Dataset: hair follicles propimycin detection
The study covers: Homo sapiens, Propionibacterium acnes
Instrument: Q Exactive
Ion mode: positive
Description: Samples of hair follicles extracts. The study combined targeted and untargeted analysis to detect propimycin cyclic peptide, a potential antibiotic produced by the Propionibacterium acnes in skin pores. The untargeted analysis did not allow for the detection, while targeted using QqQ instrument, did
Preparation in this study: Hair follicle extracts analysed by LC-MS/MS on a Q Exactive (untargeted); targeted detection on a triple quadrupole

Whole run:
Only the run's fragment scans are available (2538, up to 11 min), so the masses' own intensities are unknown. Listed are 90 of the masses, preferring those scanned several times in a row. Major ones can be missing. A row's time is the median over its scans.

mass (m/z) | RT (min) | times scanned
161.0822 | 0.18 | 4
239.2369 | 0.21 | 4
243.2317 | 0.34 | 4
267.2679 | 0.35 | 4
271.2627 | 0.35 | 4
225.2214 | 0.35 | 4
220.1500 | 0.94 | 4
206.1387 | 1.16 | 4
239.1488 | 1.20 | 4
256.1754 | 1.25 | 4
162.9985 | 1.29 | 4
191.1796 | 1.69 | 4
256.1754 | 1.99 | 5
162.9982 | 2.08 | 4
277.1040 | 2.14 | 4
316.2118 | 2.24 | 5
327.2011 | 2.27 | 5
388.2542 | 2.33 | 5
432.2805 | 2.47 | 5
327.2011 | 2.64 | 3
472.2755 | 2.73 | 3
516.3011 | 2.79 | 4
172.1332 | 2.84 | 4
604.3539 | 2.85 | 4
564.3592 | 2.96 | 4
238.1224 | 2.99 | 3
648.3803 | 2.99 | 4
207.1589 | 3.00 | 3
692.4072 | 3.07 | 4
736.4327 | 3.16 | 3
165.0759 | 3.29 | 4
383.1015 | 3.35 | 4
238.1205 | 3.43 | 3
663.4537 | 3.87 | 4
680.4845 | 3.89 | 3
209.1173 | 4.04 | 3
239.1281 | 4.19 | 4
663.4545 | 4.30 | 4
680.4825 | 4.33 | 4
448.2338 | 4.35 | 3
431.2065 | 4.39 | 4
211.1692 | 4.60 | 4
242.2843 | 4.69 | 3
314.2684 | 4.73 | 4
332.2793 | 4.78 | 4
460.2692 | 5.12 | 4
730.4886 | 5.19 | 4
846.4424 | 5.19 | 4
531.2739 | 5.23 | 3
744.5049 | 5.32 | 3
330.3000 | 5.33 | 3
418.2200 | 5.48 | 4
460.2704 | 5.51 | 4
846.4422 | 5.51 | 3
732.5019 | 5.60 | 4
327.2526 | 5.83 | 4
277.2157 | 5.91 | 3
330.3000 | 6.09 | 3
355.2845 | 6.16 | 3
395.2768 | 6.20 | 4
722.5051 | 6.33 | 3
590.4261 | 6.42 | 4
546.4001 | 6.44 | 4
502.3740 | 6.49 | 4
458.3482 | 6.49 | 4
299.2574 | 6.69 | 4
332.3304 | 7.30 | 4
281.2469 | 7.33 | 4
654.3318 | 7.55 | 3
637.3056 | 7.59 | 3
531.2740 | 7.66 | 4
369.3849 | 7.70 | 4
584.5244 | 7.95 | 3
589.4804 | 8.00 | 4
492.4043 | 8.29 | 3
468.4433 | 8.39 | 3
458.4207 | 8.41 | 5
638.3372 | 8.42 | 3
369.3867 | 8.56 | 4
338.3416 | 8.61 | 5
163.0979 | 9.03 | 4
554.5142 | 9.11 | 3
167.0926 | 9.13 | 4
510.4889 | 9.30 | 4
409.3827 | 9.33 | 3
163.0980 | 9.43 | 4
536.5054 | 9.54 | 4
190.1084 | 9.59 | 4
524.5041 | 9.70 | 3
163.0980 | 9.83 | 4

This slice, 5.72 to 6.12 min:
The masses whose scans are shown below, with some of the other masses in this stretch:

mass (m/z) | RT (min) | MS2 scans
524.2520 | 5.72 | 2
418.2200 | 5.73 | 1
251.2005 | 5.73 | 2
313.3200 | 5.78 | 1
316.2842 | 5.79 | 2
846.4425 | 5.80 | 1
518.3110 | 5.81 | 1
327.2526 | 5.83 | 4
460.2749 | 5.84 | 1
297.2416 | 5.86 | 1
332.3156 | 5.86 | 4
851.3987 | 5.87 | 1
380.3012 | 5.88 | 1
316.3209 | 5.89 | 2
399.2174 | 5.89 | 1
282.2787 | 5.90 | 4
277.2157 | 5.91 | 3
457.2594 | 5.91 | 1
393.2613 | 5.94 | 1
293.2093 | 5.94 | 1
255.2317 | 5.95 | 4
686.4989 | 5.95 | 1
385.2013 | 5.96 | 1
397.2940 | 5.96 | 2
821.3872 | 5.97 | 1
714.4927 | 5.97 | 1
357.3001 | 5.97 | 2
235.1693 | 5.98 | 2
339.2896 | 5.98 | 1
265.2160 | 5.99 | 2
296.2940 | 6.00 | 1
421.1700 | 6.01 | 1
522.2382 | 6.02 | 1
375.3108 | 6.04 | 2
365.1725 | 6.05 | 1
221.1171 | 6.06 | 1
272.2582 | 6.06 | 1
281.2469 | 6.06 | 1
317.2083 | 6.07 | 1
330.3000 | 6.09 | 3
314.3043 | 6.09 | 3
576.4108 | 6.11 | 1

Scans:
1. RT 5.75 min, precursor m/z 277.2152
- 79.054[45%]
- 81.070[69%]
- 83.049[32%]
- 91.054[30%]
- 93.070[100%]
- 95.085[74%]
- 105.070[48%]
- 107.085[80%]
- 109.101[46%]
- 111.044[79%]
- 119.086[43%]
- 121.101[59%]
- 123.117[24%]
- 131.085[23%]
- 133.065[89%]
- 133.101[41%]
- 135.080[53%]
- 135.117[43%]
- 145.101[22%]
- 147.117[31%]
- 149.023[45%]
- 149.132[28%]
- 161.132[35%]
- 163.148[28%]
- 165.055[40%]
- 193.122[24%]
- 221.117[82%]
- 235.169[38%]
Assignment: Precursor loses C3H6 to 235.169. Fragments with one fitting formula: 163.148 C12H19+, 161.132 C12H17+, 149.132 C11H17+, 147.117 C11H15+, 145.101 C11H13+, 133.101 C10H13+, 131.085 C10H11+, 119.086 C9H11+, 109.101 C8H13+, 107.085 C8H11+, 105.070 C8H9+, 95.085 C7H11+, 93.070 C7H9+, 91.054 C7H7+, 83.049 C5H7O+, 81.070 C6H9+, 79.054 C6H7+. Commonly read as 91.054 (benzyl or tropylium), though other structures fit.

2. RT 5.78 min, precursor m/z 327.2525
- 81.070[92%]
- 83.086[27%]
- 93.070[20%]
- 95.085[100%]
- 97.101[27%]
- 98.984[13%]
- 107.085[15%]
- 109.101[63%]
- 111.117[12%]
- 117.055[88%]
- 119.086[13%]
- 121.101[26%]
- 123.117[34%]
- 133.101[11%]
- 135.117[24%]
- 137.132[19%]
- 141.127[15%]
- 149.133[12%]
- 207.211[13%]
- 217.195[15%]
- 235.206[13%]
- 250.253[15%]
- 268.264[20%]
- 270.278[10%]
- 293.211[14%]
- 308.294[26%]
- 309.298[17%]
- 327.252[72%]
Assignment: The ion is C19H35O4+. Estimated probability 0.99.
Fragment ions:
  81.070 C6H9+
  83.086 C6H11+
  93.070 C7H9+
  95.085 C7H11+
  97.101 C7H13+
  107.085 C8H11+
  109.101 C8H13+
  111.117 C8H15+
  117.055 C5H9O3+
  119.086 C9H11+
  133.101 C10H13+
  137.132 C10H17+
  141.127 C9H17O+
  149.133 C11H17+
  207.211 C15H27+
  217.195 C16H25+
  235.206 C16H27O+ loss of C3H8O3
  293.211 C18H29O3+
  327.252 C19H35O4+ (precursor)

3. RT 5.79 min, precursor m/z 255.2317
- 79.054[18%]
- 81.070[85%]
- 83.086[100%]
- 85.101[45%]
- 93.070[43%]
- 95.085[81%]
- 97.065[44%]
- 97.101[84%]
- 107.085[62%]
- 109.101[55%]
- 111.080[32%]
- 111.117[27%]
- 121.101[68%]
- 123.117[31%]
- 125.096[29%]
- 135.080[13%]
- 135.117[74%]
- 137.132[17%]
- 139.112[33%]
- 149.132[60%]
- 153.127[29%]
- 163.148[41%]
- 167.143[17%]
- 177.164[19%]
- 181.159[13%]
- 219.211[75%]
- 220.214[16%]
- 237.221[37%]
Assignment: The ion is C16H31O2+. Estimated probability 1.00. Class: Fatty Acyls.
Fragment ions:
  79.054 C6H7+
  81.070 C6H9+
  83.086 C6H11+
  85.101 C6H13+
  93.070 C7H9+
  95.085 C7H11+
  97.065 C6H9O+
  97.101 C7H13+
  107.085 C8H11+
  109.101 C8H13+
  111.080 C7H11O+
  111.117 C8H15+
  125.096 C8H13O+
  137.132 C10H17+
  139.112 C9H15O+
  153.127 C10H17O+
  167.143 C11H19O+ loss of C5H12O
  177.164 C13H21+
  181.159 C12H21O+ loss of C4H10O
  219.211 C16H27+ loss of 2 H2O
  237.221 C16H29O+ loss of H2O

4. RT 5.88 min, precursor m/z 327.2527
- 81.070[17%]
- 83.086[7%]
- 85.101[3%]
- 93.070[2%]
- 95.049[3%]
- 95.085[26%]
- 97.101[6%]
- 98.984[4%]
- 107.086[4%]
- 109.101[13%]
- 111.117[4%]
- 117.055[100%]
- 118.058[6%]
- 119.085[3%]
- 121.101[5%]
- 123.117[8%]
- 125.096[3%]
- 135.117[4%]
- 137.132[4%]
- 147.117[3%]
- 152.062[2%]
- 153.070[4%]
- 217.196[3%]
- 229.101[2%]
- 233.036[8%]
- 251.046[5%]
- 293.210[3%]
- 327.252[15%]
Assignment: The ion is C19H35O4+. Estimated probability 0.98.
Fragment ions:
  81.070 C6H9+
  83.086 C6H11+
  95.085 C7H11+
  97.101 C7H13+
  107.086 C8H11+
  109.101 C8H13+
  117.055 C5H9O3+
  137.132 C10H17+
  327.252 C19H35O4+ (precursor)

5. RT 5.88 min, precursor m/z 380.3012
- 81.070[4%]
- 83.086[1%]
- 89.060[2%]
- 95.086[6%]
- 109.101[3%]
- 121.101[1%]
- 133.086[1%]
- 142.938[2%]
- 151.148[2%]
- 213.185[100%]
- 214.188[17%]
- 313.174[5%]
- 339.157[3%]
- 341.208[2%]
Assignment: Ion formula probably C19H42NO6+. This ion alone may not settle the call. Much of the strong signal is not assigned to this ion.

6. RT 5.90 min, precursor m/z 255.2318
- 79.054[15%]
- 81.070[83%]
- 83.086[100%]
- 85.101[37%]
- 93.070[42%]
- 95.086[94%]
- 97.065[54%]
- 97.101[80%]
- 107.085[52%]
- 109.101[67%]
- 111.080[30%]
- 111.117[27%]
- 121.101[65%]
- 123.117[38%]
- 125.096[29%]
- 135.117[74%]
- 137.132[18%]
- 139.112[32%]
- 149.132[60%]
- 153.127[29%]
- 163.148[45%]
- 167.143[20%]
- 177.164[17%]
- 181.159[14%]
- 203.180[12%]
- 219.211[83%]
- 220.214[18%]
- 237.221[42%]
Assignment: The ion is C16H31O2+. Estimated probability 1.00. Class: Fatty Acyls.
Fragment ions:
  79.054 C6H7+
  81.070 C6H9+
  83.086 C6H11+
  85.101 C6H13+
  93.070 C7H9+
  95.086 C7H11+
  97.065 C6H9O+
  97.101 C7H13+
  107.085 C8H11+
  109.101 C8H13+
  111.080 C7H11O+
  111.117 C8H15+
  125.096 C8H13O+
  137.132 C10H17+
  139.112 C9H15O+
  153.127 C10H17O+
  167.143 C11H19O+ loss of C5H12O
  177.164 C13H21+
  181.159 C12H21O+ loss of C4H10O
  203.180 C15H23+
  219.211 C16H27+ loss of 2 H2O
  237.221 C16H29O+ loss of H2O

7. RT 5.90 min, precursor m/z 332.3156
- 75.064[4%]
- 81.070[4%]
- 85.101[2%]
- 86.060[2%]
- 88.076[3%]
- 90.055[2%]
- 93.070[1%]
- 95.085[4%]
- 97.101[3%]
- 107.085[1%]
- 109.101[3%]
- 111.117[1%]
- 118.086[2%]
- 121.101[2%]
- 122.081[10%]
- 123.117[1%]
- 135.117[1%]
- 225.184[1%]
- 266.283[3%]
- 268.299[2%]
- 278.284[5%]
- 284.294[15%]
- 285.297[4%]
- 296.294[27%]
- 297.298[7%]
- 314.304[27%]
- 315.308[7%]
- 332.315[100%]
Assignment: Ion formula probably C19H42NO3+. Estimated probability 0.60.
Fragment ions:
  81.070 C6H9+
  85.101 C6H13+
  86.060 C4H8NO+
  88.076 C4H10NO+
  90.055 C3H8NO2+
  93.070 C7H9+
  95.085 C7H11+
  97.101 C7H13+
  107.085 C8H11+
  109.101 C8H13+
  118.086 C5H12NO2+
  122.081 C4H12NO3+
  266.283 C18H36N+
  268.299 C18H38N+ loss of CH2O2 + H2O
  278.284 C19H36N+ loss of 3 H2O
  284.294 C18H38NO+ loss of CH4O2
  296.294 C19H38NO+ loss of 2 H2O
  314.304 C19H40NO2+ loss of H2O
  332.315 C19H42NO3+ (precursor)

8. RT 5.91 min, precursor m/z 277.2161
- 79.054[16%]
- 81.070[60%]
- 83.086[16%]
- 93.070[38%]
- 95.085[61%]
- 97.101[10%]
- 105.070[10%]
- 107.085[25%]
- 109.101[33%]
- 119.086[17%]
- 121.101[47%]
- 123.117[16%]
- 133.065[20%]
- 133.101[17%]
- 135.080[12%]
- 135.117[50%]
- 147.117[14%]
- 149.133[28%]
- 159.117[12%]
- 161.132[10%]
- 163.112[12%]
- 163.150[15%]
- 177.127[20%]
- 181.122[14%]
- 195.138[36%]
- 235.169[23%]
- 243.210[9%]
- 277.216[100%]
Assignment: The ion is C18H29O2+. Estimated probability 1.00.
Fragment ions:
  79.054 C6H7+
  81.070 C6H9+
  83.086 C6H11+
  93.070 C7H9+
  95.085 C7H11+
  97.101 C7H13+
  105.070 C8H9+
  107.085 C8H11+
  109.101 C8H13+
  119.086 C9H11+
  133.065 C9H9O+
  133.101 C10H13+
  135.080 C9H11O+
  147.117 C11H15+
  149.133 C11H17+
  159.117 C12H15+
  161.132 C12H17+
  163.112 C11H15O+
  177.127 C12H17O+
  181.122 C11H17O2+ loss of C7H12
  195.138 C12H19O2+ loss of C6H10
  235.169 C15H23O2+ loss of C3H6
  277.216 C18H29O2+ (precursor)

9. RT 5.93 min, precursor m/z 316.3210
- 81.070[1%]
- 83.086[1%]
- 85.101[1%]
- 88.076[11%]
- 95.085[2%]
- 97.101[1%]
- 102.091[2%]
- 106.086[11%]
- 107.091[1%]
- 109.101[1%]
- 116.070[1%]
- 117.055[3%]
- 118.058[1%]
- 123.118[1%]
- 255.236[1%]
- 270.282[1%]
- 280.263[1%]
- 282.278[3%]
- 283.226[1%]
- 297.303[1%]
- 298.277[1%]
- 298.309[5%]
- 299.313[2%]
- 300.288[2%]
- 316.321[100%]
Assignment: The ion is C19H42NO2+. Estimated probability 1.00. Class: Fatty Acyls.
Fragment ions:
  81.070 C6H9+
  83.086 C6H11+
  85.101 C6H13+
  95.085 C7H11+
  97.101 C7H13+
  109.101 C8H13+
  282.278 C18H36NO+
  298.309 C19H40NO+ loss of H2O
  300.288 C18H38NO2+ loss of CH4
  316.321 C19H42NO2+ (precursor)

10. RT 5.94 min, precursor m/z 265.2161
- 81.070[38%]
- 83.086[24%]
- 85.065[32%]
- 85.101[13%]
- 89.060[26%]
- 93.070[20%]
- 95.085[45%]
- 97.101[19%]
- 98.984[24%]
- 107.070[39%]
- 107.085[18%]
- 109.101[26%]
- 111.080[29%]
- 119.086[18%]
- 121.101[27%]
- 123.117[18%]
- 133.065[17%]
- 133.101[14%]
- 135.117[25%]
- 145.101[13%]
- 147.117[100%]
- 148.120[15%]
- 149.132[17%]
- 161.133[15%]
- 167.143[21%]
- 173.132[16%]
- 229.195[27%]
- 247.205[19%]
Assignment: The ion is C17H29O2+. Estimated probability 0.99.
Fragment ions:
  81.070 C6H9+
  83.086 C6H11+
  85.065 C5H9O+
  85.101 C6H13+
  93.070 C7H9+
  95.085 C7H11+
  97.101 C7H13+
  107.085 C8H11+
  109.101 C8H13+
  111.080 C7H11O+
  119.086 C9H11+
  133.065 C9H9O+
  133.101 C10H13+
  145.101 C11H13+
  147.117 C11H15+
  149.132 C11H17+
  161.133 C12H17+
  167.143 C11H19O+ loss of C6H10O
  229.195 C17H25+ loss of 2 H2O
  247.205 C17H27O+ loss of H2O

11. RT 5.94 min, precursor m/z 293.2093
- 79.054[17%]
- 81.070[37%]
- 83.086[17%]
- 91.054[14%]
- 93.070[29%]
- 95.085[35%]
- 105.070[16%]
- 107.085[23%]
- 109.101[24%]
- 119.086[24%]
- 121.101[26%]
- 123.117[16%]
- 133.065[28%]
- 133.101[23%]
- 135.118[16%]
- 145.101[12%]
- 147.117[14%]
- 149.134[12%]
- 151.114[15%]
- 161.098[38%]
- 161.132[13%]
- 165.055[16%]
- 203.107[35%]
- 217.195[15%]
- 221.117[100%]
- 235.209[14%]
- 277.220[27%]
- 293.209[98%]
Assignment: Fragments with one fitting formula: 161.132 C12H17+, 147.117 C11H15+, 145.101 C11H13+, 133.101 C10H13+, 119.086 C9H11+, 109.101 C8H13+, 107.085 C8H11+, 105.070 C8H9+, 95.085 C7H11+, 93.070 C7H9+, 91.054 C7H7+, 83.086 C6H11+, 81.070 C6H9+, 79.054 C6H7+.

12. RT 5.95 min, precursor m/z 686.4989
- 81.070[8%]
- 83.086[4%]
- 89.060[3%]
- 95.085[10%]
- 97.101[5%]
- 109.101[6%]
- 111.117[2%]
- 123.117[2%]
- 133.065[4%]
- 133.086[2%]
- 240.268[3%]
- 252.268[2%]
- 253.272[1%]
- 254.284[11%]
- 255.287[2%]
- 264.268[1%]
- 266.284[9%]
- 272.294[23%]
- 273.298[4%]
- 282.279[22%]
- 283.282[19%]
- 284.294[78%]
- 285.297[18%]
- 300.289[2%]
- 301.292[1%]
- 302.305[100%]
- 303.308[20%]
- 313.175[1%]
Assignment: Fragments with one fitting formula: 109.101 C8H13+, 97.101 C7H13+, 95.085 C7H11+, 81.070 C6H9+. Tentative formulas, best first: C41H68NO7+, score 0.39.

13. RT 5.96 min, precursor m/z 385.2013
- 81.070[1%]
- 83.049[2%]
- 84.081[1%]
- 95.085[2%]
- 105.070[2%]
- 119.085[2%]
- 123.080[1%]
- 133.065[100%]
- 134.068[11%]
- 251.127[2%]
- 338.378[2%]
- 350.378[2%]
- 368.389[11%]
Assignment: Ion C23H29O5+, likely [M+H]+ of C23H28O5; structure open. Estimated probability 0.80.
Chance of each structure for C23H28O5 [M+H]+:
  17% Cc1ccc(C2OC(CO)C3OC(c4ccc(C)c(C)c4)OCC3O2)cc1C
  4% 1,7-bis(3,4-dimethylphenyl)hepta-1,6-diene-2,3,4,5,6-pentol, Cc1ccc(C=C(O)C(O)C(O)C(O)C(O)=Cc2ccc(C)c(C)c2)cc1C
  79% something else
Fragment ions:
  133.065 C9H9O+

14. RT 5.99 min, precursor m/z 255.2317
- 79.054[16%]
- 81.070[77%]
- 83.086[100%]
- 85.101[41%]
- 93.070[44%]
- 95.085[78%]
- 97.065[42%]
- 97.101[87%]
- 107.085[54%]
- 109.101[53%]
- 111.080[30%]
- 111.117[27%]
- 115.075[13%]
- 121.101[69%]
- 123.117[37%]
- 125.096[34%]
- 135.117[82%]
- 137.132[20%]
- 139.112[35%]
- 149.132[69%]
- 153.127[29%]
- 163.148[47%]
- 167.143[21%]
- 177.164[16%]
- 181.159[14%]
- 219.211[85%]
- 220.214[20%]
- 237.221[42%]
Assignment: The ion is C16H31O2+. Estimated probability 1.00. Class: Fatty Acyls.
Fragment ions:
  79.054 C6H7+
  81.070 C6H9+
  83.086 C6H11+
  85.101 C6H13+
  93.070 C7H9+
  95.085 C7H11+
  97.065 C6H9O+
  97.101 C7H13+
  107.085 C8H11+
  109.101 C8H13+
  111.080 C7H11O+
  111.117 C8H15+
  115.075 C6H11O2+
  125.096 C8H13O+
  137.132 C10H17+
  139.112 C9H15O+
  153.127 C10H17O+
  167.143 C11H19O+ loss of C5H12O
  177.164 C13H21+
  181.159 C12H21O+ loss of C4H10O
  219.211 C16H27+ loss of 2 H2O
  237.221 C16H29O+ loss of H2O

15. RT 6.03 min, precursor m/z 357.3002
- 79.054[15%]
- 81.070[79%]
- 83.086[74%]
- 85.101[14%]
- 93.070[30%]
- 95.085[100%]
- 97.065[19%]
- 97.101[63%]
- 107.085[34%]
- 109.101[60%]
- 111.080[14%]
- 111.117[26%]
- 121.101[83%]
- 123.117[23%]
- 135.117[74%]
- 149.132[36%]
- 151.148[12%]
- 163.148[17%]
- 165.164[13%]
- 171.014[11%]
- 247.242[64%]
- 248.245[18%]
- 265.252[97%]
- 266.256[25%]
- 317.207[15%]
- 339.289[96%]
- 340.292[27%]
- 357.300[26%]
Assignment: MG 18:1, C21H40O4, [M+H]+ (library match). Belongs to monoacylglycerol.
Fragment ions:
  81.070 C6H9+
  83.086 C6H11+
  85.101 C6H13+
  93.070 C7H9+
  95.085 C7H11+
  97.065 C6H9O+
  97.101 C7H13+
  107.085 C8H11+
  109.101 C8H13+
  111.080 C7H11O+
  111.117 C8H15+
  149.132 C11H17+
  151.148 C11H19+
  163.148 C12H19+
  165.164 C12H21+
  247.242 C18H31+
  265.252 C18H33O+ loss of C3H8O3
  339.289 C21H39O3+ loss of H2O
  357.300 C21H41O4+ (precursor)

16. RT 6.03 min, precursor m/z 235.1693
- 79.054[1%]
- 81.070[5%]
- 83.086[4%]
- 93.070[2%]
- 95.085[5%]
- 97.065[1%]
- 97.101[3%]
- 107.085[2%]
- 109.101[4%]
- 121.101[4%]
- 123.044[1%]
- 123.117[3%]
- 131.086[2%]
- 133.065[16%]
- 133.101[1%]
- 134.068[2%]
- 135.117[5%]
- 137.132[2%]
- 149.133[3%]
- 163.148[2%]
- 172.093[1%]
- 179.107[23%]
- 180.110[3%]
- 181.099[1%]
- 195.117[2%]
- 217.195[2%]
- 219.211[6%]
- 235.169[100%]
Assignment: Ion C15H23O2+, likely [M+H]+ of C15H22O2; structure open. Estimated probability 1.00.
Chance of each structure for C15H22O2 [M+H]+:
  19% 3,5-Ditert-butyl-4-hydroxybenzaldehyde, CC(C)(C)c1cc(C=O)cc(C(C)(C)C)c1O
  6% 3,5-Di-tert-butylsalicylaldehyde, CC(C)(C)c1cc(C=O)c(O)c(C(C)(C)C)c1
  4% Valerenic acid, CC(=CC1CCC(C)C2CCC(C)=C12)C(=O)O
  71% something else
Fragment ions:
  79.054 C6H7+
  81.070 C6H9+
  83.086 C6H11+
  93.070 C7H9+
  95.085 C7H11+
  97.065 C6H9O+
  97.101 C7H13+
  107.085 C8H11+
  109.101 C8H13+
  123.044 C7H7O2+
  131.086 C10H11+
  133.065 C9H9O+
  133.101 C10H13+
  137.132 C10H17+ loss of C5H6O2
  149.133 C11H17+ loss of C4H6O2
  163.148 C12H19+ loss of C3H4O2
  179.107 C11H15O2+ loss of C4H8
  235.169 C15H23O2+ (precursor)

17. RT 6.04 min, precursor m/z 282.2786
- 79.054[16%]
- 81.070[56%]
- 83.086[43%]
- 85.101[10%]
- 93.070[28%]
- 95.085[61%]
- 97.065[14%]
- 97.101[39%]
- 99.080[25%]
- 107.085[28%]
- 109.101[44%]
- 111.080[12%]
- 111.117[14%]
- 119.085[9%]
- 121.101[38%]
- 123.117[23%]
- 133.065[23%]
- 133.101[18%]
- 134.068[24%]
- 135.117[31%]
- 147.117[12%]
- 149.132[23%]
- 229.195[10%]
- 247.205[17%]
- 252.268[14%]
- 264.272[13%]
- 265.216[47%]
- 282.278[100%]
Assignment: The ion is C18H36NO+. Estimated probability 0.97.
Fragment ions:
  79.054 C6H7+
  81.070 C6H9+
  83.086 C6H11+
  85.101 C6H13+
  93.070 C7H9+
  95.085 C7H11+
  97.065 C6H9O+
  97.101 C7H13+
  99.080 C6H11O+
  107.085 C8H11+
  109.101 C8H13+
  111.080 C7H11O+
  111.117 C8H15+
  119.085 C9H11+
  133.101 C10H13+
  147.117 C11H15+
  149.132 C11H17+
  252.268 C17H34N+ loss of CH2O
  282.278 C18H36NO+ (precursor)

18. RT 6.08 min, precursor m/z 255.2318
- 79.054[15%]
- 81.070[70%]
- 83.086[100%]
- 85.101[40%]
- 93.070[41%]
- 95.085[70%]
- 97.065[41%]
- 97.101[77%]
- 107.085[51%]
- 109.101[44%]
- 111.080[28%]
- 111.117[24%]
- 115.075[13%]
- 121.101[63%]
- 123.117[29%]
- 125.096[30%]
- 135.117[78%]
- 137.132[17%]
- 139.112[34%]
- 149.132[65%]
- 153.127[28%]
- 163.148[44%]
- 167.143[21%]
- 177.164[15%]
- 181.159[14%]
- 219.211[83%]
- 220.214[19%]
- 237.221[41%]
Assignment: The ion is C16H31O2+. Estimated probability 1.00. Class: Fatty Acyls.
Fragment ions:
  79.054 C6H7+
  81.070 C6H9+
  83.086 C6H11+
  85.101 C6H13+
  93.070 C7H9+
  95.085 C7H11+
  97.065 C6H9O+
  97.101 C7H13+
  107.085 C8H11+
  109.101 C8H13+
  111.080 C7H11O+
  111.117 C8H15+
  115.075 C6H11O2+
  125.096 C8H13O+
  137.132 C10H17+
  139.112 C9H15O+
  153.127 C10H17O+
  167.143 C11H19O+ loss of C5H12O
  177.164 C13H21+
  181.159 C12H21O+ loss of C4H10O
  219.211 C16H27+ loss of 2 H2O
  237.221 C16H29O+ loss of H2O

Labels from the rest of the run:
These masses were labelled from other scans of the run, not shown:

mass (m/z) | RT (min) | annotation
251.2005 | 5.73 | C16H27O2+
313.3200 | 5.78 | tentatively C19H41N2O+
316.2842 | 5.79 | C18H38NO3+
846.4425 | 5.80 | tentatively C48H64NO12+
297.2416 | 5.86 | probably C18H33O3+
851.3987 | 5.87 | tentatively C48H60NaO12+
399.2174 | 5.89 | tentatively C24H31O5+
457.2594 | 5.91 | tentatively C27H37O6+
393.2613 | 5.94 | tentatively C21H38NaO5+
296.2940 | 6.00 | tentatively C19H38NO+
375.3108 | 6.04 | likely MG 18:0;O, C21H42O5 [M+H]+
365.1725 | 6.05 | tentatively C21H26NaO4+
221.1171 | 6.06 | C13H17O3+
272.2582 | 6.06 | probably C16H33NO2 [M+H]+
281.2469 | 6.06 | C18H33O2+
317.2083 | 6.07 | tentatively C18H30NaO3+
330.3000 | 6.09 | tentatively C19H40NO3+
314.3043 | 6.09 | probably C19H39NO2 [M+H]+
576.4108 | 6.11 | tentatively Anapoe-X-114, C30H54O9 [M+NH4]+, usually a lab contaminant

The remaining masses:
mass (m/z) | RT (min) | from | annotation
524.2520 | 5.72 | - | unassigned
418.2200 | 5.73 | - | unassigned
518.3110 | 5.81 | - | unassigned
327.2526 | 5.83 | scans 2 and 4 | C19H35O4+
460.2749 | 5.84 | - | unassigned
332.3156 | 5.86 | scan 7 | tentatively C19H42NO3+
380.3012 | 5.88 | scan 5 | tentatively C19H42NO6+ (the spectrum may be mixed)
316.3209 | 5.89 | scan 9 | C19H42NO2+
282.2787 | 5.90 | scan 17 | C18H36NO+
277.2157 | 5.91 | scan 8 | C18H29O2+
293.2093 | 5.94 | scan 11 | unassigned
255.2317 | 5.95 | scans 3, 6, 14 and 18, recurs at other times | C16H31O2+ (perhaps background, or a peak's tail)
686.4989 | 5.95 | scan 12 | unassigned
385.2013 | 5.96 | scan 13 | probably C23H28O5 [M+H]+
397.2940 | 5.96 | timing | probably [M+Na]+ of the molecule that gives 375.3108 (likely MG 18:0;O)
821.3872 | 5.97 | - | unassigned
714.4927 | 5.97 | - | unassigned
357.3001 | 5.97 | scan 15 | putatively MG 18:1, C21H40O4 [M+H]+
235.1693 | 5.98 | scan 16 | probably C15H22O2 [M+H]+
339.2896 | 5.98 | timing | probably [M+H-H2O]+ of the molecule that gives 357.3001 (putatively MG 18:1)
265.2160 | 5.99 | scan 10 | C17H29O2+
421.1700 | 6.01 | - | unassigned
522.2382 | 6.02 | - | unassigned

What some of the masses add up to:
- At 5.97 min, 2 masses probably come from one molecule, putatively MG 18:1 (C21H40O4): 357.3001 [M+H]+ and 339.2896 [M+H-H2O]+.
- At 6.04 min, 2 masses probably come from one molecule, likely MG 18:0;O (C21H42O5): 375.3108 [M+H]+ and 397.2940 [M+Na]+.